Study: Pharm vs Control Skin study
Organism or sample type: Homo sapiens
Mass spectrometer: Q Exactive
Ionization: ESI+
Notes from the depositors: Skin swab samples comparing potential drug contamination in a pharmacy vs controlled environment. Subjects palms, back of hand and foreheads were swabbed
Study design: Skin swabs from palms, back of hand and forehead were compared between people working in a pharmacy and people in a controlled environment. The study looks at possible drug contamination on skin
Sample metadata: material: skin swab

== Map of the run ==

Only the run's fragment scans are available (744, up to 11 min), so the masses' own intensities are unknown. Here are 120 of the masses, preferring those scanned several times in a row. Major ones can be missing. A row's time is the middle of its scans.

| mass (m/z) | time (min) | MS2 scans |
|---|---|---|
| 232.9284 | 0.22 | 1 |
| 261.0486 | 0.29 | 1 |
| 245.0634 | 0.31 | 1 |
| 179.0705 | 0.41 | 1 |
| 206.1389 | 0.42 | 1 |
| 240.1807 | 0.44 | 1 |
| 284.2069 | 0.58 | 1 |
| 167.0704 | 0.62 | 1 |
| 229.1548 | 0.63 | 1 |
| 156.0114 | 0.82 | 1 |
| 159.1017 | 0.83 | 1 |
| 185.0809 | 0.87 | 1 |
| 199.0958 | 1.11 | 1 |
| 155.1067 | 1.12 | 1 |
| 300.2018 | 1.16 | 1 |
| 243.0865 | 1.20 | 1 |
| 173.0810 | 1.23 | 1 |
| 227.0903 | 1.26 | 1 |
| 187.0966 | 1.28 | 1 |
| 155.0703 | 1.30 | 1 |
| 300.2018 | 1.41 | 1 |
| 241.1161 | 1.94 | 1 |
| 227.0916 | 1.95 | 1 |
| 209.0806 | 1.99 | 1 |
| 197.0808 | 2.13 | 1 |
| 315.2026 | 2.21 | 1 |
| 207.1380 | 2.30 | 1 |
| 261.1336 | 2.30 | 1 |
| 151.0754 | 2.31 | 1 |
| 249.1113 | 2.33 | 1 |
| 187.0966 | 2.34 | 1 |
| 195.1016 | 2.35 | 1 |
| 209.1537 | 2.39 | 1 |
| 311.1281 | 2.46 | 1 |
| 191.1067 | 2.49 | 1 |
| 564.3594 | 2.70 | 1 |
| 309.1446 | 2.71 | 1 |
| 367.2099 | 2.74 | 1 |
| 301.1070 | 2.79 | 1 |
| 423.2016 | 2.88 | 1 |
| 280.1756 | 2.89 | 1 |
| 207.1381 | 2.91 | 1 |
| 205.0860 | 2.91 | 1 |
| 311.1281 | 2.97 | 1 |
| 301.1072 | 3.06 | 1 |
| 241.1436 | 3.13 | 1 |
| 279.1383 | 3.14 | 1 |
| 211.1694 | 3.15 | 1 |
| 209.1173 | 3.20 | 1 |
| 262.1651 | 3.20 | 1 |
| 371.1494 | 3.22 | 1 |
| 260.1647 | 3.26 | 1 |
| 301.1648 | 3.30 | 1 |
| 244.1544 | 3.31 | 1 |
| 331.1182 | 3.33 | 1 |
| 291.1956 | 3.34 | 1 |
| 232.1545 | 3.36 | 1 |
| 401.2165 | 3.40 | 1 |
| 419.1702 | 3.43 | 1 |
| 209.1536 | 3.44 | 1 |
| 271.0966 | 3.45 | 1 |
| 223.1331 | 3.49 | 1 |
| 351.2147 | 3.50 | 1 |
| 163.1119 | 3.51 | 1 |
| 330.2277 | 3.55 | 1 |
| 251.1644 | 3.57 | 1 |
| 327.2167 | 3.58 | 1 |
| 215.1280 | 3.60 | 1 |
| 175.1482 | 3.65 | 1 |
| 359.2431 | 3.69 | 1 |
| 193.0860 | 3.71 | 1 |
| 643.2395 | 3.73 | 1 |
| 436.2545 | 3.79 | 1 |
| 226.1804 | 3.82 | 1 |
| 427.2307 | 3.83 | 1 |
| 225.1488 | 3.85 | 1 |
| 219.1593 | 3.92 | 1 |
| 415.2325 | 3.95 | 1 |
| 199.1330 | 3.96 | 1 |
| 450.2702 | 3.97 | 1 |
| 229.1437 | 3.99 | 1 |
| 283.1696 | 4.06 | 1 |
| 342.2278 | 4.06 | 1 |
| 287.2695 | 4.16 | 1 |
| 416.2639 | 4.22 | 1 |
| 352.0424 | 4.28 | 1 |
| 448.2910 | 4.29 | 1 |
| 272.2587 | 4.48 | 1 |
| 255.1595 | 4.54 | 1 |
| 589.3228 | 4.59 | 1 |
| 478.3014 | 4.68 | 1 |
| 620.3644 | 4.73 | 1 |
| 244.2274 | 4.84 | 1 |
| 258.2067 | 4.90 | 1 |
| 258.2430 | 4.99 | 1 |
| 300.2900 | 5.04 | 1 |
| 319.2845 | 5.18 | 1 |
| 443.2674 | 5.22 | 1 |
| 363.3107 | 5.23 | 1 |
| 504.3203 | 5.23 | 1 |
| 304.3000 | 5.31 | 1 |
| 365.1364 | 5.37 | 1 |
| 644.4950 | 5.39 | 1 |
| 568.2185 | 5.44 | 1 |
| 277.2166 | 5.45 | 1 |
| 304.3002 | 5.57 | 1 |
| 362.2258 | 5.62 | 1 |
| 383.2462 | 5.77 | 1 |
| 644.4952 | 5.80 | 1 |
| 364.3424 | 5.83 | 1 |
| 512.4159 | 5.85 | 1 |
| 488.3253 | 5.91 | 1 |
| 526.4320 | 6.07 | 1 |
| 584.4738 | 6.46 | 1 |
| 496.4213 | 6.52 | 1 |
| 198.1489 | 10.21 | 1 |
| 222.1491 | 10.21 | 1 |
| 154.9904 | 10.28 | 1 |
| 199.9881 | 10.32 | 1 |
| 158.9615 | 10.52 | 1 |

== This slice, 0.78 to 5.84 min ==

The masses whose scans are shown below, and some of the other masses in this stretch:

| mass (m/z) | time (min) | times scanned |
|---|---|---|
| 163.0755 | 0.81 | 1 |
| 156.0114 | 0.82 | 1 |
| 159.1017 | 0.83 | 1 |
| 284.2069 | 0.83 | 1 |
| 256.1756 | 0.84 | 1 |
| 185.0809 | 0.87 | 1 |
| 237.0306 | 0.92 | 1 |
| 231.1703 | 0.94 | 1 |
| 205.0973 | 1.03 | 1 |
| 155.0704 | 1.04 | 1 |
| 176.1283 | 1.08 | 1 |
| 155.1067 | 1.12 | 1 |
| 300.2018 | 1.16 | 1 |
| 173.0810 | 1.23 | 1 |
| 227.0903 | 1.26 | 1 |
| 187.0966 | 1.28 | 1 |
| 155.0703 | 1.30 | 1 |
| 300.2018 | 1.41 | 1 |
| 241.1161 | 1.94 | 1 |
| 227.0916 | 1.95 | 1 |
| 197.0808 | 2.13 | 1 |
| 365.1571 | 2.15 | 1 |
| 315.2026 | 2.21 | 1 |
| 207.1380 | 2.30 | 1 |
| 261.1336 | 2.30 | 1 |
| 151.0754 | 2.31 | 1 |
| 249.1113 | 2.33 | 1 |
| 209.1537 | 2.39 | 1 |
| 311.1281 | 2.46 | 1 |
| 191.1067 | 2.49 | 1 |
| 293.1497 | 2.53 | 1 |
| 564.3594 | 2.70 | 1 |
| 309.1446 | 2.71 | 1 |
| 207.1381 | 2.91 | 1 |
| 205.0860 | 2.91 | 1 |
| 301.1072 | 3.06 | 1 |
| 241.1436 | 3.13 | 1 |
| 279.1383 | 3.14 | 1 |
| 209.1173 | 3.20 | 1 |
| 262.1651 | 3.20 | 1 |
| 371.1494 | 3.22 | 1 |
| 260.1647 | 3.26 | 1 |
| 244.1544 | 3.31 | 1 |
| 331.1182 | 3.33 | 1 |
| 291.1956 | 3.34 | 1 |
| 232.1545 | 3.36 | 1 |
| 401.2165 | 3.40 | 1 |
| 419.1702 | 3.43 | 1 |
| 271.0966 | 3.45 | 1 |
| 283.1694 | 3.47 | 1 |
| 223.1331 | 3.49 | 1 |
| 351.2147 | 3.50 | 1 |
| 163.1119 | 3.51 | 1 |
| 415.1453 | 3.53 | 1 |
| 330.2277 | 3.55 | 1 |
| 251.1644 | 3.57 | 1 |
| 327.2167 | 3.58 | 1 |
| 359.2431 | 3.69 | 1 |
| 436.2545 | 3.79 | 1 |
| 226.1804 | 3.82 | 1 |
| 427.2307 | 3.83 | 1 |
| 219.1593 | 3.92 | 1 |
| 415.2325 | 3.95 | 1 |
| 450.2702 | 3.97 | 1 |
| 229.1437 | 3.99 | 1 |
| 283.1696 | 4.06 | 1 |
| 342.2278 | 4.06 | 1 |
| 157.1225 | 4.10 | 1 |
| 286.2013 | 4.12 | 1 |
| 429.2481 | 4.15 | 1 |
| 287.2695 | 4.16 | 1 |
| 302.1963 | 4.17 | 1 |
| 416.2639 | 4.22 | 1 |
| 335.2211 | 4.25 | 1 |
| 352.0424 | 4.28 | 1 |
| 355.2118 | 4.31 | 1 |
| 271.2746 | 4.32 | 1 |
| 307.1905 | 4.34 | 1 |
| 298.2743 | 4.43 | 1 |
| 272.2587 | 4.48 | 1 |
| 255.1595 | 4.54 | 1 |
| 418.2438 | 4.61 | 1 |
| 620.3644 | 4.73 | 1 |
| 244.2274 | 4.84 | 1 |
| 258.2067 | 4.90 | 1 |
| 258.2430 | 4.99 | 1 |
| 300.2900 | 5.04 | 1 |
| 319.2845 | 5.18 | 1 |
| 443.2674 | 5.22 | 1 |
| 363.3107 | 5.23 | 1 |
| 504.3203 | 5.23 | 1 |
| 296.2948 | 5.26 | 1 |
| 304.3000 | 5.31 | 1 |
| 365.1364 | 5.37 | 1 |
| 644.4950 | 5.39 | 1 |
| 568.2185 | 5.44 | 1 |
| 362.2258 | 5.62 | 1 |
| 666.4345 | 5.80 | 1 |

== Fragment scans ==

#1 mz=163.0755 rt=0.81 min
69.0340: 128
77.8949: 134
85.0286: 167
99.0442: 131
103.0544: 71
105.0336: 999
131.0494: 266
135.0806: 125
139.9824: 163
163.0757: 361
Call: The ion is C10H11O2+. Confidence 1.00.
Fragment ions: m/z 69.0340 C4H5O+ | m/z 85.0286 C4H5O2+ | m/z 99.0442 C5H7O2+ | m/z 103.0544 C8H7+ | m/z 105.0336 C7H5O+ | m/z 131.0494 C9H7O+ | m/z 135.0806 C9H11O+ | m/z 163.0757 precursor

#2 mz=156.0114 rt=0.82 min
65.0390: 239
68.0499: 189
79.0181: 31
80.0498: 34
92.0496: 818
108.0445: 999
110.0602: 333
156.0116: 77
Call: The ion is C6H6NO2S+. Confidence 1.00. Class: Benzene and substituted derivatives. Possibly formed in the source.
Fragment ions: m/z 65.0390 C5H5+ | m/z 68.0499 C4H6N+ | m/z 92.0496 C6H6N+ | m/z 108.0445 C6H6NO+ | m/z 156.0116 precursor

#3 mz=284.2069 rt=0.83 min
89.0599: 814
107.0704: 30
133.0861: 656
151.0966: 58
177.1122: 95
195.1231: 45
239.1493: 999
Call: [M+NH4]+ of C12H26O6; best candidate, uncertain: 3,6,9,12,15-Pentaoxaheptadecan-1-ol, CCOCCOCCOCCOCCOCCO. Confidence 0.55. Class: Organooxygen compounds.
Fragment ions: m/z 89.0599 C4H9O2+ | m/z 133.0861 C6H13O3+ | m/z 151.0966 C6H15O4+ | m/z 195.1231 C8H19O5+ | m/z 239.1493 C10H23O6+
Candidates for C12H26O6 [M+NH4]+, with the chance of each: 0.55 3,6,9,12,15-Pentaoxaheptadecan-1-ol, CCOCCOCCOCCOCCOCCO | 0.45 none of these

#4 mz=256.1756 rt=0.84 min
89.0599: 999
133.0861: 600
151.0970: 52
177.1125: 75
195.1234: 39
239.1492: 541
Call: [M+NH4]+ of C10H22O6: pentaethylene glycol, OCCOCCOCCOCCOCCO. Confidence 0.91. Class: Organooxygen compounds.
Fragment ions: m/z 89.0599 C4H9O2+ from *CCOCCO | m/z 133.0861 C6H13O3+ from *CCOCCOCCO | m/z 151.0970 C6H15O4+ from *OCCOCCOCCO | m/z 177.1125 C8H17O4+ from *CCOCCOCCOCCO | m/z 239.1492 C10H23O6+
Candidates for C10H22O6 [M+NH4]+, with the chance of each: 0.91 pentaethylene glycol, OCCOCCOCCOCCOCCO | 0.09 none of these

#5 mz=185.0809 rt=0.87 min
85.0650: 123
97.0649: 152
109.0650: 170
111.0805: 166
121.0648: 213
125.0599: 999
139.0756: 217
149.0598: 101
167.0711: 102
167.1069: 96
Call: Level 3: related to the [M+H]+ ion of Hydroxyphenyllactic acid, O=C(O)C(O)Cc1ccc(O)cc1, with +H2 (+2.0157 Da). (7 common, 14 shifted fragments) Ion C9H13O4+, neutral C9H12O4. Treat the relationship as a lead only.
Fragment ions: m/z 97.0649 C6H9O+ | m/z 109.0650 C7H9O+ | m/z 111.0805 C7H11O+ | m/z 121.0648 C8H9O+ | m/z 125.0599 C7H9O2+ | m/z 139.0756 C8H11O2+ | m/z 149.0598 C9H9O2+ | m/z 167.0711 C9H11O3+

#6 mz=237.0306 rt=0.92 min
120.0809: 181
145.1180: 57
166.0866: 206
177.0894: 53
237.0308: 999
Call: The ion is C8H10N2NaO3S+. Another ion of the same compound would help confirm this.

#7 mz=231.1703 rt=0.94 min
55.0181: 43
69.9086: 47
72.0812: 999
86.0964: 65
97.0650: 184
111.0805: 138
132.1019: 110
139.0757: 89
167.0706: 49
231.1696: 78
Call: Likely formula C11H22N2O3 ([M+H]+, ion C11H23N2O3+). Confidence 0.97. Class: Carboxylic acids and derivatives.
Fragment ions: m/z 55.0181 C3H3O+ | m/z 72.0812 C4H10N+ | m/z 86.0964 C5H12N+ | m/z 97.0650 C6H9O+ | m/z 111.0805 C7H11O+ | m/z 132.1019 C6H14NO2+ | m/z 139.0757 C8H11O2+ | m/z 231.1696 precursor
Candidates for C11H22N2O3 [M+H]+, with the chance of each: 0.07 Valylleucine, CC(C)CC(NC(=O)C(N)C(C)C)C(=O)O | 0.04 ValylIsoleucine, CCC(C)C(NC(=O)C(N)C(C)C)C(=O)O | 0.89 none of these

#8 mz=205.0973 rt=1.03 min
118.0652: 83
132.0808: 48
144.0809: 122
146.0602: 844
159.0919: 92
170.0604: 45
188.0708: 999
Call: [M+H]+ of Tryptophan (C11H12N2O2); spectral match. NC(Cc1c[nH]c2ccccc12)C(=O)O The isomer O=C(O)CNCc1c[nH]c2ccccc12 fits about as well. Class: Organoheterocyclic compounds / Indoles and derivatives.
Fragment ions: m/z 118.0652 C8H8N+ | m/z 132.0808 C9H10N+ | m/z 144.0809 C10H10N+ | m/z 146.0602 C9H8NO+ | m/z 159.0919 C10H11N2+ | m/z 170.0604 C11H8NO+ | m/z 188.0708 C11H10NO2+

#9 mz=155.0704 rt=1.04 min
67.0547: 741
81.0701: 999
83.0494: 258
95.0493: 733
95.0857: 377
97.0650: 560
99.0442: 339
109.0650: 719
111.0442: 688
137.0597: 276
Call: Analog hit: 2-(hydroxymethyl)benzoic acid | O=C(O)c1ccccc1CO | [M+H]+ | delta +2.0157 | +H2. 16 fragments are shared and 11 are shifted. So [M+H]+ of C8H10O3. Suggests two more hydrogens (a reduced form). The formula is firmer than the structure.
Fragment ions: m/z 67.0547 C5H7+ | m/z 81.0701 C6H9+ | m/z 83.0494 C5H7O+ | m/z 95.0493 C6H7O+ | m/z 97.0650 C6H9O+ | m/z 99.0442 C5H7O2+ | m/z 109.0650 C7H9O+ | m/z 111.0442 C6H7O2+ | m/z 137.0597 C8H9O2+

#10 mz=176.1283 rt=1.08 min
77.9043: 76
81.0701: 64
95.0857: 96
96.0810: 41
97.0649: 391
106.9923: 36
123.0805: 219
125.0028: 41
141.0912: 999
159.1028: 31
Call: Likely formula C8H14O3 ([M+NH4]+, ion C8H18NO3+). Confidence 0.92.
Fragment ions: m/z 81.0701 C6H9+ | m/z 95.0857 C7H11+ | m/z 97.0649 C6H9O+ | m/z 123.0805 C8H11O+ | m/z 141.0912 C8H13O2+

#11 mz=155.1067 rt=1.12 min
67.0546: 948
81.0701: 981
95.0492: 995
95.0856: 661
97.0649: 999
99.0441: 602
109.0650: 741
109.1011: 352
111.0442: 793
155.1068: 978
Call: Likely formula C9H14O2 ([M+H]+, ion C9H15O2+). Confidence 0.81.
Fragment ions: m/z 67.0546 C5H7+ | m/z 81.0701 C6H9+ | m/z 95.0492 C6H7O+ | m/z 95.0856 C7H11+ | m/z 97.0649 C6H9O+ | m/z 99.0441 C5H7O2+ | m/z 109.0650 C7H9O+ | m/z 109.1011 C8H13+ | m/z 111.0442 C6H7O2+ | m/z 155.1068 precursor

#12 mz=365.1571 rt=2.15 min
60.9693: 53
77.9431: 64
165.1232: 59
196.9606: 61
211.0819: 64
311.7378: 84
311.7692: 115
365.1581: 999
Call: Tentative composition C14H30KO8+. Another ion of the same compound would help confirm this.

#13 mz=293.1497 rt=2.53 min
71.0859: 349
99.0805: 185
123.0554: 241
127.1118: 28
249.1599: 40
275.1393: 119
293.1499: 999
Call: Tentative composition C15H21N2O4+. Confidence 0.87.
Fragment ions: m/z 71.0859 C5H11+ | m/z 99.0805 C6H11O+ | m/z 123.0554 C6H7N2O+ | m/z 127.1118 C8H15O+ | m/z 249.1599 C14H21N2O2+ | m/z 275.1393 C15H19N2O3+ | m/z 293.1499 precursor

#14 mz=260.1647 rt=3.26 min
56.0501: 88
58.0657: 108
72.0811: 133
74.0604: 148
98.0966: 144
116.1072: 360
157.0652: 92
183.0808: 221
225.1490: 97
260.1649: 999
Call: Likely formula C16H21NO2 ([M+H]+, ion C16H22NO2+). Confidence 0.98. Class: Naphthalenes.
Fragment ions: m/z 56.0501 C3H6N+ | m/z 58.0657 C3H8N+ | m/z 72.0811 C4H10N+ | m/z 74.0604 C3H8NO+ | m/z 98.0966 C6H12N+ | m/z 116.1072 C6H14NO+ | m/z 157.0652 C11H9O+ | m/z 183.0808 C13H11O+ | m/z 260.1649 precursor

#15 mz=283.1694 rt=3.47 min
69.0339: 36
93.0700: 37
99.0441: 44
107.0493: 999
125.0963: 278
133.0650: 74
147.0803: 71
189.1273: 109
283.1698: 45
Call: The ion is C19H23O2+. Confidence 1.00.
Fragment ions: m/z 99.0441 C5H7O2+ | m/z 107.0493 C7H7O+ | m/z 125.0963 C8H13O+ | m/z 133.0650 C9H9O+ | m/z 147.0803 C10H11O+ | m/z 189.1273 C13H17O+ | m/z 283.1698 precursor
Candidates for C19H24O3 [M+H-H2O]+, with the chance of each: 0.10 Centrolobol, Oc1ccc(CCCCC(O)CCc2ccc(O)cc2)cc1 | 0.90 none of these

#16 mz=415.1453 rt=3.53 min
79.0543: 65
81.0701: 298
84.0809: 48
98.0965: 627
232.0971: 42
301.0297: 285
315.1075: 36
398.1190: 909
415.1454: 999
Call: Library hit: flecainide; C17H20F6N2O3; [M+H]+; O=C(NCC1CCCCN1)c1cc(OCC(F)(F)F)ccc1OCC(F)(F)F. Class: Benzenoids > Benzene and substituted derivatives.
Fragment ions: m/z 79.0543 C6H7+ | m/z 81.0701 C6H9+ | m/z 84.0809 C5H10N+ tetrahydropyridinium (piperidine type) | m/z 98.0965 C6H12N+ from *CC1CCCCN1 | m/z 301.0297 C11H7F6O3+ from *C(=O)c1cc(OCC(F)(F)F)ccc1OCC(F)(F)F | m/z 398.1190 C17H18F6NO3+ | m/z 415.1454 precursor

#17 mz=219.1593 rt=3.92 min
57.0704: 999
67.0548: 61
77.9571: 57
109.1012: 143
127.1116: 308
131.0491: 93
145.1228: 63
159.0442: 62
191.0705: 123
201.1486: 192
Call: C11H22O4, [M+H]+: MG 8:0 or an isomer (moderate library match).
Fragment ions: m/z 57.0704 C4H9+ | m/z 67.0548 C5H7+ | m/z 109.1012 C8H13+ | m/z 127.1116 C8H15O+ | m/z 145.1228 C8H17O2+ | m/z 201.1486 C11H21O3+

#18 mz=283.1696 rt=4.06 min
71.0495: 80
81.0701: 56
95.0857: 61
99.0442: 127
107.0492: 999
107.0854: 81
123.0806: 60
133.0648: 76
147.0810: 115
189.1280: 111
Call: The ion is C19H23O2+. Confidence 0.94.
Fragment ions: m/z 71.0495 C4H7O+ | m/z 81.0701 C6H9+ | m/z 95.0857 C7H11+ | m/z 99.0442 C5H7O2+ | m/z 107.0492 C7H7O+ | m/z 107.0854 C8H11+ | m/z 123.0806 C8H11O+ | m/z 133.0648 C9H9O+ | m/z 147.0810 C10H11O+ | m/z 189.1280 C13H17O+

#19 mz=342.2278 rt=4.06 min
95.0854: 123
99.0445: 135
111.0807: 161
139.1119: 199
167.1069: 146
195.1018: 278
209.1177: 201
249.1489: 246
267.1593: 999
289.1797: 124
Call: The ion is C18H32NO5+. Confidence 1.00.
Fragment ions: m/z 95.0854 C7H11+ | m/z 99.0445 C5H7O2+ | m/z 111.0807 C7H11O+ | m/z 139.1119 C9H15O+ | m/z 167.1069 C10H15O2+ | m/z 195.1018 C11H15O3+ | m/z 209.1177 C12H17O3+ | m/z 249.1489 C15H21O3+ | m/z 267.1593 C15H23O4+ | m/z 289.1797 C18H25O3+

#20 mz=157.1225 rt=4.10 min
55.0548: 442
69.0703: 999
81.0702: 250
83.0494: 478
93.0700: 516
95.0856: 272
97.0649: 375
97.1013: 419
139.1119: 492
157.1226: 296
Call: Likely formula C9H16O2 ([M+H]+, ion C9H17O2+). Confidence 0.95.
Fragment ions: m/z 55.0548 C4H7+ | m/z 69.0703 C5H9+ | m/z 81.0702 C6H9+ | m/z 83.0494 C5H7O+ | m/z 93.0700 C7H9+ | m/z 95.0856 C7H11+ | m/z 97.0649 C6H9O+ | m/z 97.1013 C7H13+ | m/z 139.1119 C9H15O+ | m/z 157.1226 precursor
Candidates for C9H16O2 [M+H]+, with the chance of each: 0.07 Hept-trans-2-en-1-yl acetate, CCCCC=CCOC(C)=O | 0.06 hex-2-en-1-yl propanoate, CCCC=CCOC(=O)CC | 0.04 Delta-nonalactone, CCCCC1CCCC(=O)O1 | 0.03 Allyl hexanoate, C=CCOC(=O)CCCCC | 0.80 none of these

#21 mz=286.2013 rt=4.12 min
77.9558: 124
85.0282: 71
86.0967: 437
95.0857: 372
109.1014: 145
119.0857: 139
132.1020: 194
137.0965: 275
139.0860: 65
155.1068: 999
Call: The ion is C15H28NO4+. Confidence 1.00. Class: Carboxylic acids and derivatives.
Fragment ions: m/z 85.0282 C4H5O2+ | m/z 86.0967 C5H12N+ | m/z 95.0857 C7H11+ | m/z 109.1014 C8H13+ | m/z 119.0857 C9H11+ | m/z 132.1020 C6H14NO2+ | m/z 137.0965 C9H13O+ | m/z 155.1068 C9H15O2+

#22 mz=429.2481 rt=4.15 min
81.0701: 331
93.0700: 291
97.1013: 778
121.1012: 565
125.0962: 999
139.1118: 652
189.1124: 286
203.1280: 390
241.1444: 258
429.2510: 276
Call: The ion is C22H37O8+. Confidence 0.98.
Fragment ions: m/z 81.0701 C6H9+ | m/z 93.0700 C7H9+ | m/z 97.1013 C7H13+ | m/z 121.1012 C9H13+ | m/z 125.0962 C8H13O+ | m/z 139.1118 C9H15O+ | m/z 189.1124 C9H17O4+ | m/z 203.1280 C10H19O4+ | m/z 241.1444 C13H21O4+ | m/z 429.2510 precursor

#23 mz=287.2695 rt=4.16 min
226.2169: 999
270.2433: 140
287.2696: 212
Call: Likely formula C16H34N2O2 ([M+H]+, ion C16H35N2O2+). Confidence 0.99.
Fragment ions: m/z 226.2169 C14H28NO+ | m/z 270.2433 C16H32NO2+ | m/z 287.2696 precursor
Candidates for C16H34N2O2 [M+H]+, with the chance of each: 0.46 N-[2-(2-hydroxyethylamino)ethyl]dodecanamide, CCCCCCCCCCCC(=O)NCCNCCO | 0.54 none of these

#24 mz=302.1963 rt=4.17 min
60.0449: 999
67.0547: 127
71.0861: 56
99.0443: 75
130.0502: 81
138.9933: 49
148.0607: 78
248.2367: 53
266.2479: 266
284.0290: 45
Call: Likely formula C15H27NO5 ([M+H]+, ion C15H28NO5+). Confidence 0.92.
Fragment ions: m/z 60.0449 C2H6NO+ | m/z 67.0547 C5H7+ | m/z 71.0861 C5H11+ | m/z 99.0443 C5H7O2+ | m/z 130.0502 C5H8NO3+ | m/z 148.0607 C5H10NO4+
Candidates for C15H27NO5 [M+H]+, with the chance of each: 0.19 Glu-C10:0, CCCCCCCCCC(=O)NC(CCC(=O)O)C(=O)O | 0.08 CCCCCCCCCC(=O)CC(=O)NC(CO)C(=O)O (in silico) | 0.73 none of these

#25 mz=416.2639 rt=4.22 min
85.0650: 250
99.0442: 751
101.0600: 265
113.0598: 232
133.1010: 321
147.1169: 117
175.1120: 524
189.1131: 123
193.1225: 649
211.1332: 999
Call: Likely formula C21H34O7 ([M+NH4]+, ion C21H38NO7+). Confidence 0.94.
Fragment ions: m/z 85.0650 C5H9O+ | m/z 99.0442 C5H7O2+ | m/z 101.0600 C5H9O2+ | m/z 113.0598 C6H9O2+ | m/z 133.1010 C10H13+ | m/z 147.1169 C11H15+ | m/z 175.1120 C12H15O+ | m/z 189.1131 C9H17O4+ | m/z 193.1225 C12H17O2+ | m/z 211.1332 C12H19O3+

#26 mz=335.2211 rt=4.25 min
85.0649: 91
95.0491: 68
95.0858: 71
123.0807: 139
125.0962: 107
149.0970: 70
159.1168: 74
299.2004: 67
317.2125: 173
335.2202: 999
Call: The ion is C20H31O4+. Confidence 0.93.
Fragment ions: m/z 85.0649 C5H9O+ | m/z 95.0491 C6H7O+ | m/z 95.0858 C7H11+ | m/z 123.0807 C8H11O+ | m/z 125.0962 C8H13O+ | m/z 149.0970 C10H13O+ | m/z 159.1168 C12H15+ | m/z 299.2004 C20H27O2+ | m/z 317.2125 C20H29O3+ | m/z 335.2202 precursor

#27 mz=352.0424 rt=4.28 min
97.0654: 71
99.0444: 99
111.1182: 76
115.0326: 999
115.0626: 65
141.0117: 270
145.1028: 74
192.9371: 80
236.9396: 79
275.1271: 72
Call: [M+H]+ of C14H13N3O4S2: Meloxicam, Cc1cnc(NC(=O)C2=C(O)c3ccccc3S(=O)(=O)N2C)s1. Confidence 0.97. Class: Benzothiazines.
Fragment ions: m/z 97.0654 C6H9O+ | m/z 99.0444 C5H7O2+ | m/z 115.0326 C4H7N2S+ from *Nc1ncc(C)s1 | m/z 141.0117 C5H5N2OS+ from *C(=O)Nc1ncc(C)s1 | m/z 192.9371 C3HN2O4S2+
Candidates for C14H13N3O4S2 [M+H]+, with the chance of each: 0.97 Meloxicam, Cc1cnc(NC(=O)C2=C(O)c3ccccc3S(=O)(=O)N2C)s1 | 0.03 none of these

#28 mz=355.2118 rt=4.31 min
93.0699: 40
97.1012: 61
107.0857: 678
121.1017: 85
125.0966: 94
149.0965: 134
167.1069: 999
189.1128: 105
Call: Likely formula C19H30O6 ([M+H]+, ion C19H31O6+). Confidence 0.90.
Fragment ions: m/z 97.1012 C7H13+ | m/z 107.0857 C8H11+ | m/z 121.1017 C9H13+ | m/z 125.0966 C8H13O+ | m/z 149.0965 C10H13O+ | m/z 167.1069 C10H15O2+ | m/z 189.1128 C9H17O4+

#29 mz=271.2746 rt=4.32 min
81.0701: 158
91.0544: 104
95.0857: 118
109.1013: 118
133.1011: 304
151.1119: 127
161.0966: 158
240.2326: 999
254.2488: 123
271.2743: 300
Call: Likely formula C16H34N2O ([M+H]+, ion C16H35N2O+). Confidence 0.94.
Fragment ions: m/z 81.0701 C6H9+ | m/z 91.0544 C7H7+ | m/z 95.0857 C7H11+ | m/z 109.1013 C8H13+ | m/z 133.1011 C10H13+ | m/z 240.2326 C15H30NO+ | m/z 254.2488 C16H32NO+ | m/z 271.2743 precursor
Candidates for C16H34N2O [M+H]+, with the chance of each: 0.49 N-[3-(methylamino)propyl]dodecanamide, CCCCCCCCCCCC(=O)NCCCNC | 0.51 none of these

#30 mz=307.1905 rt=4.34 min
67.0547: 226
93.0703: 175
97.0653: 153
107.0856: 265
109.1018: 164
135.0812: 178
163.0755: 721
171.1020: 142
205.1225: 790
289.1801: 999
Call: The ion is C18H27O4+. Confidence 1.00.
Fragment ions: m/z 67.0547 C5H7+ | m/z 93.0703 C7H9+ | m/z 97.0653 C6H9O+ | m/z 107.0856 C8H11+ | m/z 109.1018 C8H13+ | m/z 135.0812 C9H11O+ | m/z 163.0755 C10H11O2+ | m/z 171.1020 C9H15O3+ | m/z 205.1225 C13H17O2+ | m/z 289.1801 C18H25O3+

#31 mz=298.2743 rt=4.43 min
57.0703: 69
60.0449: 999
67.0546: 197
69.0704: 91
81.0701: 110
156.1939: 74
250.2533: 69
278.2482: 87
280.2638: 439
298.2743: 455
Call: The ion is C18H36NO2+. Confidence 1.00.
Fragment ions: m/z 57.0703 C4H9+ | m/z 60.0449 C2H6NO+ | m/z 67.0546 C5H7+ | m/z 69.0704 C5H9+ | m/z 81.0701 C6H9+ | m/z 250.2533 C17H32N+ | m/z 280.2638 C18H34NO+ | m/z 298.2743 precursor

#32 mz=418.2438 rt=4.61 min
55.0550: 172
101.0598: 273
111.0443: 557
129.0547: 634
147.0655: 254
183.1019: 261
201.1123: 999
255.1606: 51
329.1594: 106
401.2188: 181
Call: The ion is C20H36NO8+. Confidence 1.00.
Fragment ions: m/z 55.0550 C4H7+ | m/z 101.0598 C5H9O2+ | m/z 111.0443 C6H7O2+ | m/z 129.0547 C6H9O3+ | m/z 147.0655 C6H11O4+ | m/z 183.1019 C10H15O3+ | m/z 201.1123 C10H17O4+ | m/z 329.1594 C16H25O7+

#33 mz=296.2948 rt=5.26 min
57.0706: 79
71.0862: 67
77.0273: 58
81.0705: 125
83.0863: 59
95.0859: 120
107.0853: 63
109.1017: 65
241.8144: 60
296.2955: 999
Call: The ion is C19H38NO+. Confidence 0.93.
Fragment ions: m/z 57.0706 C4H9+ | m/z 71.0862 C5H11+ | m/z 81.0705 C6H9+ | m/z 83.0863 C6H11+ | m/z 95.0859 C7H11+ | m/z 107.0853 C8H11+ | m/z 109.1017 C8H13+ | m/z 296.2955 precursor

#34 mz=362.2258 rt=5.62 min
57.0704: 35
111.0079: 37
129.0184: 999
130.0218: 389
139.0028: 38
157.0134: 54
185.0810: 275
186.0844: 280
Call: [M+H]+ of C18H32O7; best candidate, uncertain: Tributyl citrate, CCCCOC(=O)CC(O)(CC(=O)OCCCC)C(=O)OCCCC. The selected precursor is its M+1 isotope peak. Confidence 0.69.

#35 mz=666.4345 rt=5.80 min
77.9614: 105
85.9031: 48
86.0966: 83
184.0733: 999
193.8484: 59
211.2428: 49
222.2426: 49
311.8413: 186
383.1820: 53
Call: The ion is C33H65NO10P+. Confidence 0.91. Class: Glycerophospholipids.
Fragment ions: m/z 86.0966 C5H12N+ | m/z 184.0733 C5H15NO4P+ | m/z 211.2428 C15H31+

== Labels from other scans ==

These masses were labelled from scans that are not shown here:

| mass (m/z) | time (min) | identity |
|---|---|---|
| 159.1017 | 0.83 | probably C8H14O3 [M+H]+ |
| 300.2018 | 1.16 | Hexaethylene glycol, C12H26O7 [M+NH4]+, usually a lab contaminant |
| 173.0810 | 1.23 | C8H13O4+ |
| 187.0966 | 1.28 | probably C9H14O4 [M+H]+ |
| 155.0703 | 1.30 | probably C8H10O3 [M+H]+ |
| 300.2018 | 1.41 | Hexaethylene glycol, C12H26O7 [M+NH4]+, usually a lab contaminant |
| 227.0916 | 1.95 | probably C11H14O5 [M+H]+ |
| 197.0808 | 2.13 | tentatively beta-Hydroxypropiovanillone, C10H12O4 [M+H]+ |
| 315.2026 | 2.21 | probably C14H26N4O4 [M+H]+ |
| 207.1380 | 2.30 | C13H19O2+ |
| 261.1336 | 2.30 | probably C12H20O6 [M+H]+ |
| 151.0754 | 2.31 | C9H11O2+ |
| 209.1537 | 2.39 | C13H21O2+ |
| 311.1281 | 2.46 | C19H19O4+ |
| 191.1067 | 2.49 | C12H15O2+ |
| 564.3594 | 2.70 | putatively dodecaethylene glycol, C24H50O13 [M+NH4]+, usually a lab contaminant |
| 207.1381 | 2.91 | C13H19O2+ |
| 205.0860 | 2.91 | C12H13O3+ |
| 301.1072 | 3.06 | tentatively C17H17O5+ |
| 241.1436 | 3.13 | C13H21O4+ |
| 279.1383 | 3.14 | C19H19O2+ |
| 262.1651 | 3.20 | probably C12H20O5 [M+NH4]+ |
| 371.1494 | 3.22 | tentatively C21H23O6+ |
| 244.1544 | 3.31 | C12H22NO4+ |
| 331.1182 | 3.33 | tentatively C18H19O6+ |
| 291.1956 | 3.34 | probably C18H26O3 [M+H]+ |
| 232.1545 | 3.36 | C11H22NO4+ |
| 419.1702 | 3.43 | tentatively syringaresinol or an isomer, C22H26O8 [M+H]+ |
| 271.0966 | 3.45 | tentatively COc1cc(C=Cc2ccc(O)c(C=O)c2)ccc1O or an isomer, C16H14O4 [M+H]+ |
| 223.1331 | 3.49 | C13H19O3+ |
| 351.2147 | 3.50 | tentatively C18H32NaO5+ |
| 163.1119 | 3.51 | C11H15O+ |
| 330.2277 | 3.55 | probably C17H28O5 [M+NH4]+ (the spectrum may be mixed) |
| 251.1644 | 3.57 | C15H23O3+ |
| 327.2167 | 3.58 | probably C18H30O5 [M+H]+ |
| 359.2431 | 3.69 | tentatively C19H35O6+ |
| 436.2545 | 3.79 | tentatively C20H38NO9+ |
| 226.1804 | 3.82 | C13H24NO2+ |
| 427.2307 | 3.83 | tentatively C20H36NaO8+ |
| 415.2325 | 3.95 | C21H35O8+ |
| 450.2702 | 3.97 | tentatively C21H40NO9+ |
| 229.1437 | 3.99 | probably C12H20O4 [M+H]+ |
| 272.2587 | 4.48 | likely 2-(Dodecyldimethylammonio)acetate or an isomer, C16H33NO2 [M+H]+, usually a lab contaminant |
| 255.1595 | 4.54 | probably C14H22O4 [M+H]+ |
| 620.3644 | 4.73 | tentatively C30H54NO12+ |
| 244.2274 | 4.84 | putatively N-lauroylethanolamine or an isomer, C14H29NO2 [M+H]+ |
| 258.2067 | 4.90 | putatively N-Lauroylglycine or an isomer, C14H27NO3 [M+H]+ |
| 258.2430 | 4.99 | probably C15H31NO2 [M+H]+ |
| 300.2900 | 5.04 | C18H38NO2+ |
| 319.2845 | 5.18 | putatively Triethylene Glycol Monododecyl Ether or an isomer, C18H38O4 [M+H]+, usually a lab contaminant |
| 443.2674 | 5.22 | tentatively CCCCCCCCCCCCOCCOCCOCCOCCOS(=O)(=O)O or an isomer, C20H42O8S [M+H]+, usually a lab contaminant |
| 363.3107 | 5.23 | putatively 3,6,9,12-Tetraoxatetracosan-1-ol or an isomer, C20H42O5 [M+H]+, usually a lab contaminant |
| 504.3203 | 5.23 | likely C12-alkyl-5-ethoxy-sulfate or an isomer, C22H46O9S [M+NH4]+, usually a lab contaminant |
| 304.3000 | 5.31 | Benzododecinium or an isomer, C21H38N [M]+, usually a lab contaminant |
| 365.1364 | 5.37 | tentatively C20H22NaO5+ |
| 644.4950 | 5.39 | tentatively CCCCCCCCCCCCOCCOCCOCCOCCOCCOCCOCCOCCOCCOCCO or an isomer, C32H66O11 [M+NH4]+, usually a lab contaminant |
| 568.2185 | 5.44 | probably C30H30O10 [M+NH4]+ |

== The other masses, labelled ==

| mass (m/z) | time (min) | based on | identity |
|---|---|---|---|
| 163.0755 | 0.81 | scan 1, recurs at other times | C10H11O2+ (perhaps background, or a peak's tail) |
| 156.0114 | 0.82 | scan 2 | C6H6NO2S+ |
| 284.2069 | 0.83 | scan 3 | tentatively 3,6,9,12,15-Pentaoxaheptadecan-1-ol, C12H26O6 [M+NH4]+, usually a lab contaminant |
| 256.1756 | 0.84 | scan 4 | pentaethylene glycol, C10H22O6 [M+NH4]+, usually a lab contaminant |
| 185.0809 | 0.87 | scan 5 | probably C9H12O4 [M+H]+ |
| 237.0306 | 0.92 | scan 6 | probably C8H10N2NaO3S+ |
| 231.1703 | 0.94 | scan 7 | probably C11H22N2O3 [M+H]+ |
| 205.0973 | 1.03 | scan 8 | putatively Tryptophan or an isomer, C11H12N2O2 [M+H]+ |
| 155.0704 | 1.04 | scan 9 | probably C8H10O3 [M+H]+ |
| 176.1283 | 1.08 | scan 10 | probably C8H14O3 [M+NH4]+ |
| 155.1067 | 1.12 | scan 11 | probably C9H14O2 [M+H]+ |
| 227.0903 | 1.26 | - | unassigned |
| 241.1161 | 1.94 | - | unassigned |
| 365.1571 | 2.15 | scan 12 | tentatively C14H30KO8+ |
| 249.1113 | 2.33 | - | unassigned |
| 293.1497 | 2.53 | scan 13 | tentatively C15H21N2O4+ |
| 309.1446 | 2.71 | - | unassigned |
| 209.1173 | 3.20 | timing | probably [M+H-2H2O]+ of the molecule that gives 262.1651 (C12H20O5) |
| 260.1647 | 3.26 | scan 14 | probably C16H21NO2 [M+H]+ |
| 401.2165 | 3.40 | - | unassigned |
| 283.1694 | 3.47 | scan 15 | C19H23O2+ |
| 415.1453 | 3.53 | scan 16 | putatively flecainide, C17H20F6N2O3 [M+H]+ |
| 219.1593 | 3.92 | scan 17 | tentatively MG 8:0 or an isomer, C11H22O4 [M+H]+ |
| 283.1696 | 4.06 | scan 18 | C19H23O2+ |
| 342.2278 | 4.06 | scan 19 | C18H32NO5+ |
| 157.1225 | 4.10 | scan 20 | probably C9H16O2 [M+H]+ |
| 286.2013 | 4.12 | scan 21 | C15H28NO4+ |
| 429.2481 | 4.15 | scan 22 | C22H37O8+ |
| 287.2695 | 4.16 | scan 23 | probably C16H34N2O2 [M+H]+ |
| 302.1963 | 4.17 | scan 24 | probably C15H27NO5 [M+H]+ |
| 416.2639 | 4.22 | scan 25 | probably C21H34O7 [M+NH4]+ |
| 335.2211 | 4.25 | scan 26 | C20H31O4+ |
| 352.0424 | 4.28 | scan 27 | Meloxicam, C14H13N3O4S2 [M+H]+ |
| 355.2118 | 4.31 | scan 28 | probably C19H30O6 [M+H]+ |
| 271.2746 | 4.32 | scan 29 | probably C16H34N2O [M+H]+ |
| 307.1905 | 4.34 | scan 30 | C18H27O4+ |
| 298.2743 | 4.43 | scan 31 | C18H36NO2+ |
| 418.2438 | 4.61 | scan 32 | C20H36NO8+ |
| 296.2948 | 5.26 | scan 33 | C19H38NO+ |
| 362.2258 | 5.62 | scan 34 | perhaps an isotope peak of C18H33O7+ |
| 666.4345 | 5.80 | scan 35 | C33H65NO10P+ |

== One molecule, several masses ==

- At 3.20 min, 2 masses probably come from one molecule, C12H20O5: 262.1651 [M+NH4]+ and 209.1173 [M+H-2H2O]+.